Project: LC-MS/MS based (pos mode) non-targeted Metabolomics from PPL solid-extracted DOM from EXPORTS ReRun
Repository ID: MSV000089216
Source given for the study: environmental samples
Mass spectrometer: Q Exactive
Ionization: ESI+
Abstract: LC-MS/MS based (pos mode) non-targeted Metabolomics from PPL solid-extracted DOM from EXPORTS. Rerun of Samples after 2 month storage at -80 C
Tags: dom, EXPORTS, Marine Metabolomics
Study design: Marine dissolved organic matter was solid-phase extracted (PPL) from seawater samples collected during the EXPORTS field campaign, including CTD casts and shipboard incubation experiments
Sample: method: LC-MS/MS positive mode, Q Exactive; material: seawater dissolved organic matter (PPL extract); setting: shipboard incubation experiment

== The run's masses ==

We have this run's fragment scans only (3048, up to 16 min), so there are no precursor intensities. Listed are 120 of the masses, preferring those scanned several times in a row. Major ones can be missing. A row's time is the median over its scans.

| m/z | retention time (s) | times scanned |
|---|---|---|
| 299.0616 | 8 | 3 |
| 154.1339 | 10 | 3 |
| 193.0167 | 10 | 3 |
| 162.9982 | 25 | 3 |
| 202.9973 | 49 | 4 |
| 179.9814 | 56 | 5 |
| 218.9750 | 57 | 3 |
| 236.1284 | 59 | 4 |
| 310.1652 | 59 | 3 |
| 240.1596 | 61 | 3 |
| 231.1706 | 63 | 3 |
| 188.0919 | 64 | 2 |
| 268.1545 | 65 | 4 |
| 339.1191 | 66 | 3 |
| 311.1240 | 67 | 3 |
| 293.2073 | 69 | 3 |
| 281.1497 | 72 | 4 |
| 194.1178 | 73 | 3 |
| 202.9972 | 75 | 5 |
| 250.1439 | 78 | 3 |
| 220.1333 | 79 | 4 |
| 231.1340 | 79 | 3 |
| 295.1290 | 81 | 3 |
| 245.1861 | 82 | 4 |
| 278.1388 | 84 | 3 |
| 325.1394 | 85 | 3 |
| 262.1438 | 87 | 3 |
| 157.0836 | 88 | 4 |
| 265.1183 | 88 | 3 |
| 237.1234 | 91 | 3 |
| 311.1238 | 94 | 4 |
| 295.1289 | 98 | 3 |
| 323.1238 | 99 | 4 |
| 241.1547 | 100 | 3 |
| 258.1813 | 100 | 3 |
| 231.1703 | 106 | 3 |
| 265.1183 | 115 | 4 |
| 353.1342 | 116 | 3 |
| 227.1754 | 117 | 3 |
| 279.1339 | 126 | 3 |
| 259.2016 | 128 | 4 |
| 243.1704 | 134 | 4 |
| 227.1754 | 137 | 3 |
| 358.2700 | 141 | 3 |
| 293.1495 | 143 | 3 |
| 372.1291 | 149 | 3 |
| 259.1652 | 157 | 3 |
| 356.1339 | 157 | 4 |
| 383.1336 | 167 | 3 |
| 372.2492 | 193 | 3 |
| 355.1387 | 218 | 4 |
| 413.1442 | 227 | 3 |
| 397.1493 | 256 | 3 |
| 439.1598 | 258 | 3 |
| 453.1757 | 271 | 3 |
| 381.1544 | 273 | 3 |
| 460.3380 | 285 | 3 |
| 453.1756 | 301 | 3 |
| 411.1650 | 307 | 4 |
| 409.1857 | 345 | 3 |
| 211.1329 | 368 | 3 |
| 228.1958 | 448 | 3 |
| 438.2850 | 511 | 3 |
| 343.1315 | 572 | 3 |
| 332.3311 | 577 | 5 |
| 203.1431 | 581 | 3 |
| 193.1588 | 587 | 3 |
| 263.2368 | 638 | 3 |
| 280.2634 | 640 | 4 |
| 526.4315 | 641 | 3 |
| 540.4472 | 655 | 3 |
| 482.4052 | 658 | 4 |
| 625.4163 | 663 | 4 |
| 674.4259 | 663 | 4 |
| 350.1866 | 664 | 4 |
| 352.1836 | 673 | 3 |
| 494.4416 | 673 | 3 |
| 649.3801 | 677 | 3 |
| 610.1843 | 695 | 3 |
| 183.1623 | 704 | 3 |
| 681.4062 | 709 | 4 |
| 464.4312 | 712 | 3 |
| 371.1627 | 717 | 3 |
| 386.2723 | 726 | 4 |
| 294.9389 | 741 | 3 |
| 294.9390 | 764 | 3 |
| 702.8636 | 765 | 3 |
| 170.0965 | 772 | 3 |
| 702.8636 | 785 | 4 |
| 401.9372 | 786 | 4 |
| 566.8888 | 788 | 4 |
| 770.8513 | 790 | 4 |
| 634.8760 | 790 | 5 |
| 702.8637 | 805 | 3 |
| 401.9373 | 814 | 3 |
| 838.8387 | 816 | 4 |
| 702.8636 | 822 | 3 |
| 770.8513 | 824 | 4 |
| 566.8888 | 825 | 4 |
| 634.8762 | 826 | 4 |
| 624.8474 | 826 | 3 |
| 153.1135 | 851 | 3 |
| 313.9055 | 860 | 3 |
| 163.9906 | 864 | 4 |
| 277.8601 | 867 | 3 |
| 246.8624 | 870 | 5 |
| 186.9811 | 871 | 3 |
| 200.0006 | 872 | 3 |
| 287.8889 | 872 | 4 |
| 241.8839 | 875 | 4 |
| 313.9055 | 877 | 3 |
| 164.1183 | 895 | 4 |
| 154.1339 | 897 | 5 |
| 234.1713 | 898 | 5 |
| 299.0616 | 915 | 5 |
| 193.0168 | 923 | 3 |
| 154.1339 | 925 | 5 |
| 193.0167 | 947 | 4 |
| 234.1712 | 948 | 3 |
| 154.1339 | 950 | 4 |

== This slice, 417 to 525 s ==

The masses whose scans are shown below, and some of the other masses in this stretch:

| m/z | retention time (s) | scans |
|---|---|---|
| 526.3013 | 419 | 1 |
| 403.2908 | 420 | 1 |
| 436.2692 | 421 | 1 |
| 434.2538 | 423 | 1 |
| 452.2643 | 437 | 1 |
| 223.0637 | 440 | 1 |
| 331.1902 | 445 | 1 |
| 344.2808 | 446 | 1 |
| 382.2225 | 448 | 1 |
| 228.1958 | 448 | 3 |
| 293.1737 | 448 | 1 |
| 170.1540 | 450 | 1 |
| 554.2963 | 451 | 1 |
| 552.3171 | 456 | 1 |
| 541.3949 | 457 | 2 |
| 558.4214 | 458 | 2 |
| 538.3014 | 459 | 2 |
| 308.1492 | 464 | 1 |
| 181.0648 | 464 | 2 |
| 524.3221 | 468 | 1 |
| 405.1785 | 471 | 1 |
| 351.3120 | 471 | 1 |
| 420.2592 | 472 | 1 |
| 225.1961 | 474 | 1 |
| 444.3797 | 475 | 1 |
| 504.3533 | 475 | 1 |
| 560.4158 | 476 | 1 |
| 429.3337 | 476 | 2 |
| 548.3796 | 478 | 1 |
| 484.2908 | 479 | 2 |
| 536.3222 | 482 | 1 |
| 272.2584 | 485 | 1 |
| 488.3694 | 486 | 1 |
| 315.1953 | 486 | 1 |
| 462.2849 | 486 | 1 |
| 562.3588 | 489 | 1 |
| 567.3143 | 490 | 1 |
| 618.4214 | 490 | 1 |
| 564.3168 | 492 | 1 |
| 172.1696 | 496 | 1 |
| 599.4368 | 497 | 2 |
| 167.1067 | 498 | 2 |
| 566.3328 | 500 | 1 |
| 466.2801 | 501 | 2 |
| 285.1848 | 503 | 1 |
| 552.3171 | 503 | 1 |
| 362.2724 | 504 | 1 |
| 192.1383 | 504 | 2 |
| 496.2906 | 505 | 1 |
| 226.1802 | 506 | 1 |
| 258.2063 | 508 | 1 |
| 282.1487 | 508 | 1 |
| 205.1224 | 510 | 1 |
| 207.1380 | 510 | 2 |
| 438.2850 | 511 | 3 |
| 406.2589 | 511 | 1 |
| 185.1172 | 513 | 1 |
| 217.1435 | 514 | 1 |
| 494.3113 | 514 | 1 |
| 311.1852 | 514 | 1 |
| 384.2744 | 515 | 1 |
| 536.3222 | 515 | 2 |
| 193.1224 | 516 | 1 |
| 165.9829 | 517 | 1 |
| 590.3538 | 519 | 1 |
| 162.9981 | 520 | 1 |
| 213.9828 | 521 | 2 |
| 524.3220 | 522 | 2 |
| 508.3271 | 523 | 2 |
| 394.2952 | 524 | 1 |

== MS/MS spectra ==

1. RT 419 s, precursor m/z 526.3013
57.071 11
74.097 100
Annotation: Best ion formula, uncertain: C27H44NO9+. This ion alone may not settle the call.

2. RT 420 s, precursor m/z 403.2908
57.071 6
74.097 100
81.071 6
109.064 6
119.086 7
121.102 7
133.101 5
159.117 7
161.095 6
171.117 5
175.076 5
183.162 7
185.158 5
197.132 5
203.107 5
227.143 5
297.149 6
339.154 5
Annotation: Low-mass fragments fit 159.117 C12H15+, 121.102 C9H13+, 119.086 C9H11+, 74.097 C4H12N+.

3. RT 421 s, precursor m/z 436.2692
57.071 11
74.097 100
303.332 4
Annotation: Best ion formula, uncertain: C24H38NO6+. This ion alone may not settle the call.

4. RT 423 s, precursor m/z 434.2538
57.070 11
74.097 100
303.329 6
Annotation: Low-mass fragments fit 74.097 C4H12N+, 57.070 C4H9+. Tentative formulas, best first: C24H36NO6+ 0.53.

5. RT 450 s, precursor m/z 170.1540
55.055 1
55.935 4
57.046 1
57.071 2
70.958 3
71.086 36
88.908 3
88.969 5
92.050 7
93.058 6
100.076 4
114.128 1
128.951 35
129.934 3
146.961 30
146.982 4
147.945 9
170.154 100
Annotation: Composition C10H20NO+; not identified further. Possibly formed in the source.

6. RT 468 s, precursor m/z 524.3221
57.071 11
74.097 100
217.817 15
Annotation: Best ion formula, uncertain: C28H46NO8+. This ion alone may not settle the call.

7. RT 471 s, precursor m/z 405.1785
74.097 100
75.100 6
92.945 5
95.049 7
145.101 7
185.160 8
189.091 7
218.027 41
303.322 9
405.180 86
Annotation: Likely formula C22H26N2O4 ([M+Na]+, ion C22H26N2NaO4+). This ion alone may not settle the call.

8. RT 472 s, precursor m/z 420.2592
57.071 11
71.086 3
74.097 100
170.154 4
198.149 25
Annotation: Low-mass fragments fit 74.097 C4H12N+. Tentative formulas, best first: C20H38NO8+ 0.73.

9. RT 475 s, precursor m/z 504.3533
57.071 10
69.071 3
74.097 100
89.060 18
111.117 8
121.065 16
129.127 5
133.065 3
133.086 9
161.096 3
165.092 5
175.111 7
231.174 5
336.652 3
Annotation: Low-mass fragments fit 133.086 C6H13O3+, 121.065 C8H9O+, 111.117 C8H15+, 89.060 C4H9O2+, 74.097 C4H12N+. Possible markers: 89.060 (polyethylene glycol unit). Tentative formulas, best first: C26H50NO8+ 0.66.

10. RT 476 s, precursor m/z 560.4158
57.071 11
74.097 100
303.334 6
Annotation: Low-mass fragments fit 74.097 C4H12N+. Tentative formulas, best first: C30H58NO8+ 0.26.

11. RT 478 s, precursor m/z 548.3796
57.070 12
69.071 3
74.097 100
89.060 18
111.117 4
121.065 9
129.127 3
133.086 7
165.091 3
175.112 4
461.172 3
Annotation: Best ion formula, uncertain: C28H54NO9+. Class: Benzene and substituted derivatives.

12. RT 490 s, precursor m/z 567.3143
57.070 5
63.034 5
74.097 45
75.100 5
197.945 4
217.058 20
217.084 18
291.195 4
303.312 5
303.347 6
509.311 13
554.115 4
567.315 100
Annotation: Best ion formula, uncertain: C28H48NaO10+. This ion alone may not settle the call.

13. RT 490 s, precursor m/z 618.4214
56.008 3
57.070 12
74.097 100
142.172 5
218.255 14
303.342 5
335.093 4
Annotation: Low-mass fragments fit 74.097 C4H12N+, 57.070 C4H9+. Tentative formulas, best first: C32H60NO10+ 0.33.

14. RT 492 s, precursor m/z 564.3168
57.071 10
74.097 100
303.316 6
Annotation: Low-mass fragments fit 74.097 C4H12N+. Tentative formulas, best first: C30H46NO9+ 0.24.

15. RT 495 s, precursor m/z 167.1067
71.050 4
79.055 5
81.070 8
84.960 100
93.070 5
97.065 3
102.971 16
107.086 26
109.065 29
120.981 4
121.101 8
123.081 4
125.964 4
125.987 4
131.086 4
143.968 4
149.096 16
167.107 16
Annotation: Neutral losses: H2O to 149.096, C2H4O2 to 107.086. Likely formula C10H14O2 ([M+H]+, ion C10H15O2+). Much of the strong signal is not assigned to this ion.

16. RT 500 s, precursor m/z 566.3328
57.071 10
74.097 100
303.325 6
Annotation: Low-mass fragments fit 74.097 C4H12N+. Tentative formulas, best first: C30H48NO9+ 0.36.

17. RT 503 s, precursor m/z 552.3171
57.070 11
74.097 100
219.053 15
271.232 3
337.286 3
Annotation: Low-mass fragments fit 74.097 C4H12N+, 57.070 C4H9+.

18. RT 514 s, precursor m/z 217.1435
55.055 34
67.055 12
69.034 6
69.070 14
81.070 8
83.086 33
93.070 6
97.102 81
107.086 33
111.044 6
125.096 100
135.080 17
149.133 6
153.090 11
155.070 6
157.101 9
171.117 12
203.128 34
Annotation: Likely formula C11H20O4 ([M+H]+, ion C11H21O4+).
Ranked candidates for C11H20O4 [M+H]+:
- Dimethyl azelate, COC(=O)CCCCCCCC(=O)OC 0.16
- azelaic acid monoethyl ester, CCOC(=O)CCCCCCCC(=O)O 0.07
- 10-Methoxy-10-oxodecanoic acid, COC(=O)CCCCCCCCC(=O)O 0.06
- none of these 0.71

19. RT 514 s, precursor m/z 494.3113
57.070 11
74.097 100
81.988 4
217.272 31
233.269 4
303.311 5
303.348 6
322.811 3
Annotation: Best ion formula, uncertain: C27H44NO7+. This ion alone may not settle the call.

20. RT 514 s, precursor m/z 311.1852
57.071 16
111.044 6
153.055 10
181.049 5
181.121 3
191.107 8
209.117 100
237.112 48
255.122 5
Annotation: Likely formula C17H26O5 ([M+H]+, ion C17H27O5+).

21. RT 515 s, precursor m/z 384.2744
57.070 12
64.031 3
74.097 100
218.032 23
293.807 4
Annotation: Best ion formula, uncertain: C21H38NO5+.

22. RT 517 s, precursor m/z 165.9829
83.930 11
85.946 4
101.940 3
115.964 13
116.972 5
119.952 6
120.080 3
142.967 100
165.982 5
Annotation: Likely inorganic or metal-containing ion. A better scan would help confirm this.

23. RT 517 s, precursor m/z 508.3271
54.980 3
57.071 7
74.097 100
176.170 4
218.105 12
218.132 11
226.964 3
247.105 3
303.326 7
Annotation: Best ion formula, uncertain: C28H46NO7+. This ion alone may not settle the call.

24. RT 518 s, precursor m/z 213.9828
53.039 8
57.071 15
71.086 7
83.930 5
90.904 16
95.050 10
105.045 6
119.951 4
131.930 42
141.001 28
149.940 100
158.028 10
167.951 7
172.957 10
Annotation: Likely inorganic or metal-containing ion. A better scan would help confirm this.

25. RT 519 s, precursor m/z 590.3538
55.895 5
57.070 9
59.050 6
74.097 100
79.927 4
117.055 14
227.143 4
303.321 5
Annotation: Low-mass fragments fit 117.055 C5H9O3+, 74.097 C4H12N+, 59.050 C3H7O+, 57.070 C4H9+. Tentative formulas, best first: C29H52NO11+ 0.76.

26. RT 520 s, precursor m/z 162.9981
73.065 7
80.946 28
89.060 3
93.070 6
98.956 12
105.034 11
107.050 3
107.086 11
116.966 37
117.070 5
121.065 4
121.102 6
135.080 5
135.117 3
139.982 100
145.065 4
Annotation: Likely inorganic or metal-containing ion.

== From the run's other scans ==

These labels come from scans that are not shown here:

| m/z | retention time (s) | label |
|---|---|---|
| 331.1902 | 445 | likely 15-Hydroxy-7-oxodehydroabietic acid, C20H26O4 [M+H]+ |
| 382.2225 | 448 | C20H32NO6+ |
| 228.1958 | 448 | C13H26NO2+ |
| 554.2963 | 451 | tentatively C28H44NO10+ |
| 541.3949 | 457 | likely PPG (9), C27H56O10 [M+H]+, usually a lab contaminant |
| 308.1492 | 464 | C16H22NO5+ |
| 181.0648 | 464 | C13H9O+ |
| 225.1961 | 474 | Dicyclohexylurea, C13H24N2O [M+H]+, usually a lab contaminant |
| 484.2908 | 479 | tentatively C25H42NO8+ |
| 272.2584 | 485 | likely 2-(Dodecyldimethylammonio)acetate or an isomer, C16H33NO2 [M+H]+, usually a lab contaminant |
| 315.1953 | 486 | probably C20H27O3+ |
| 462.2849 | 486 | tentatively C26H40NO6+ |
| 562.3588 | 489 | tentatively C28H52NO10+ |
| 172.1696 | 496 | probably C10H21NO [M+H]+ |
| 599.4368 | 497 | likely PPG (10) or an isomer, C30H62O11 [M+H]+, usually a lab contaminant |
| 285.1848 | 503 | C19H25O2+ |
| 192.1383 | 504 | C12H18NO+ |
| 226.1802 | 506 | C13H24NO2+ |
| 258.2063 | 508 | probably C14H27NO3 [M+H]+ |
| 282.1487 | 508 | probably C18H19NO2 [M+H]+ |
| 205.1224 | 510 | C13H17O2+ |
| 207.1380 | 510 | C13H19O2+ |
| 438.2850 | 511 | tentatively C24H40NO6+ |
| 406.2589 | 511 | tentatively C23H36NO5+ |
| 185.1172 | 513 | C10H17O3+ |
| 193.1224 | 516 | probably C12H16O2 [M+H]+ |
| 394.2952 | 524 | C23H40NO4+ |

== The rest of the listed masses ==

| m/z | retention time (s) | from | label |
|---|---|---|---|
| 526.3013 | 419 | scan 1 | tentatively C27H44NO9+ |
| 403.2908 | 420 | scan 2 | unassigned |
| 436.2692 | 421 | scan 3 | tentatively C24H38NO6+ |
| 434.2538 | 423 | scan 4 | unassigned |
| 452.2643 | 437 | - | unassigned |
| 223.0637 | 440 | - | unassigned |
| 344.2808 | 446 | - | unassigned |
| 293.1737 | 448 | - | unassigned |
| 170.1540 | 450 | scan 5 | probably C10H20NO+ |
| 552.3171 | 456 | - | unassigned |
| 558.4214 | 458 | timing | probably [M+NH4]+ of the molecule that gives 541.3949 (likely PPG (9)), usually a lab contaminant |
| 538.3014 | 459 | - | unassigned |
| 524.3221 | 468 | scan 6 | tentatively C28H46NO8+ |
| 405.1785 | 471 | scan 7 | probably C22H26N2O4 [M+Na]+ |
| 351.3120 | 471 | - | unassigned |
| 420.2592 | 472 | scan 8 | unassigned |
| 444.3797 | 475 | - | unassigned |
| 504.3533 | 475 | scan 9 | unassigned |
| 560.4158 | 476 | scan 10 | unassigned |
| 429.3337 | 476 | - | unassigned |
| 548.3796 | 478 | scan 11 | tentatively C28H54NO9+ |
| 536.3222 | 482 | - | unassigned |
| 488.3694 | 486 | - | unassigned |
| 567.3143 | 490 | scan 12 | tentatively C28H48NaO10+ |
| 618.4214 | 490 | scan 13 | unassigned |
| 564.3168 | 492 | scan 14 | unassigned |
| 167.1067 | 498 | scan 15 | probably C10H14O2 [M+H]+ (the spectrum may be mixed) |
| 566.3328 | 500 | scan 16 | unassigned |
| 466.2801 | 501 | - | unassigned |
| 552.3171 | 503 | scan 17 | unassigned |
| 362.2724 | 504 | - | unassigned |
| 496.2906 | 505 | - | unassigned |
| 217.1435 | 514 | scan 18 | probably C11H20O4 [M+H]+ |
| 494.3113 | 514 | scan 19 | tentatively C27H44NO7+ |
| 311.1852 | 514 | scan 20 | probably C17H26O5 [M+H]+ |
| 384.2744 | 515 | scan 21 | tentatively C21H38NO5+ |
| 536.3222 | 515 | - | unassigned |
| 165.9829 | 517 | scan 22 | probably an inorganic or metal-containing ion |
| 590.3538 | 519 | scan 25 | unassigned |
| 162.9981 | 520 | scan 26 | probably an inorganic or metal-containing ion |
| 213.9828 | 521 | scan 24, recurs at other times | probably an inorganic or metal-containing ion (perhaps background, or a peak's tail) |
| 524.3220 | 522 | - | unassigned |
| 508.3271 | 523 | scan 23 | tentatively C28H46NO7+ |

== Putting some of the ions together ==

- At 457 s, 2 masses probably come from one molecule, likely PPG (9) (C27H56O10), usually a lab contaminant: 541.3949 [M+H]+ and 558.4214 [M+NH4]+.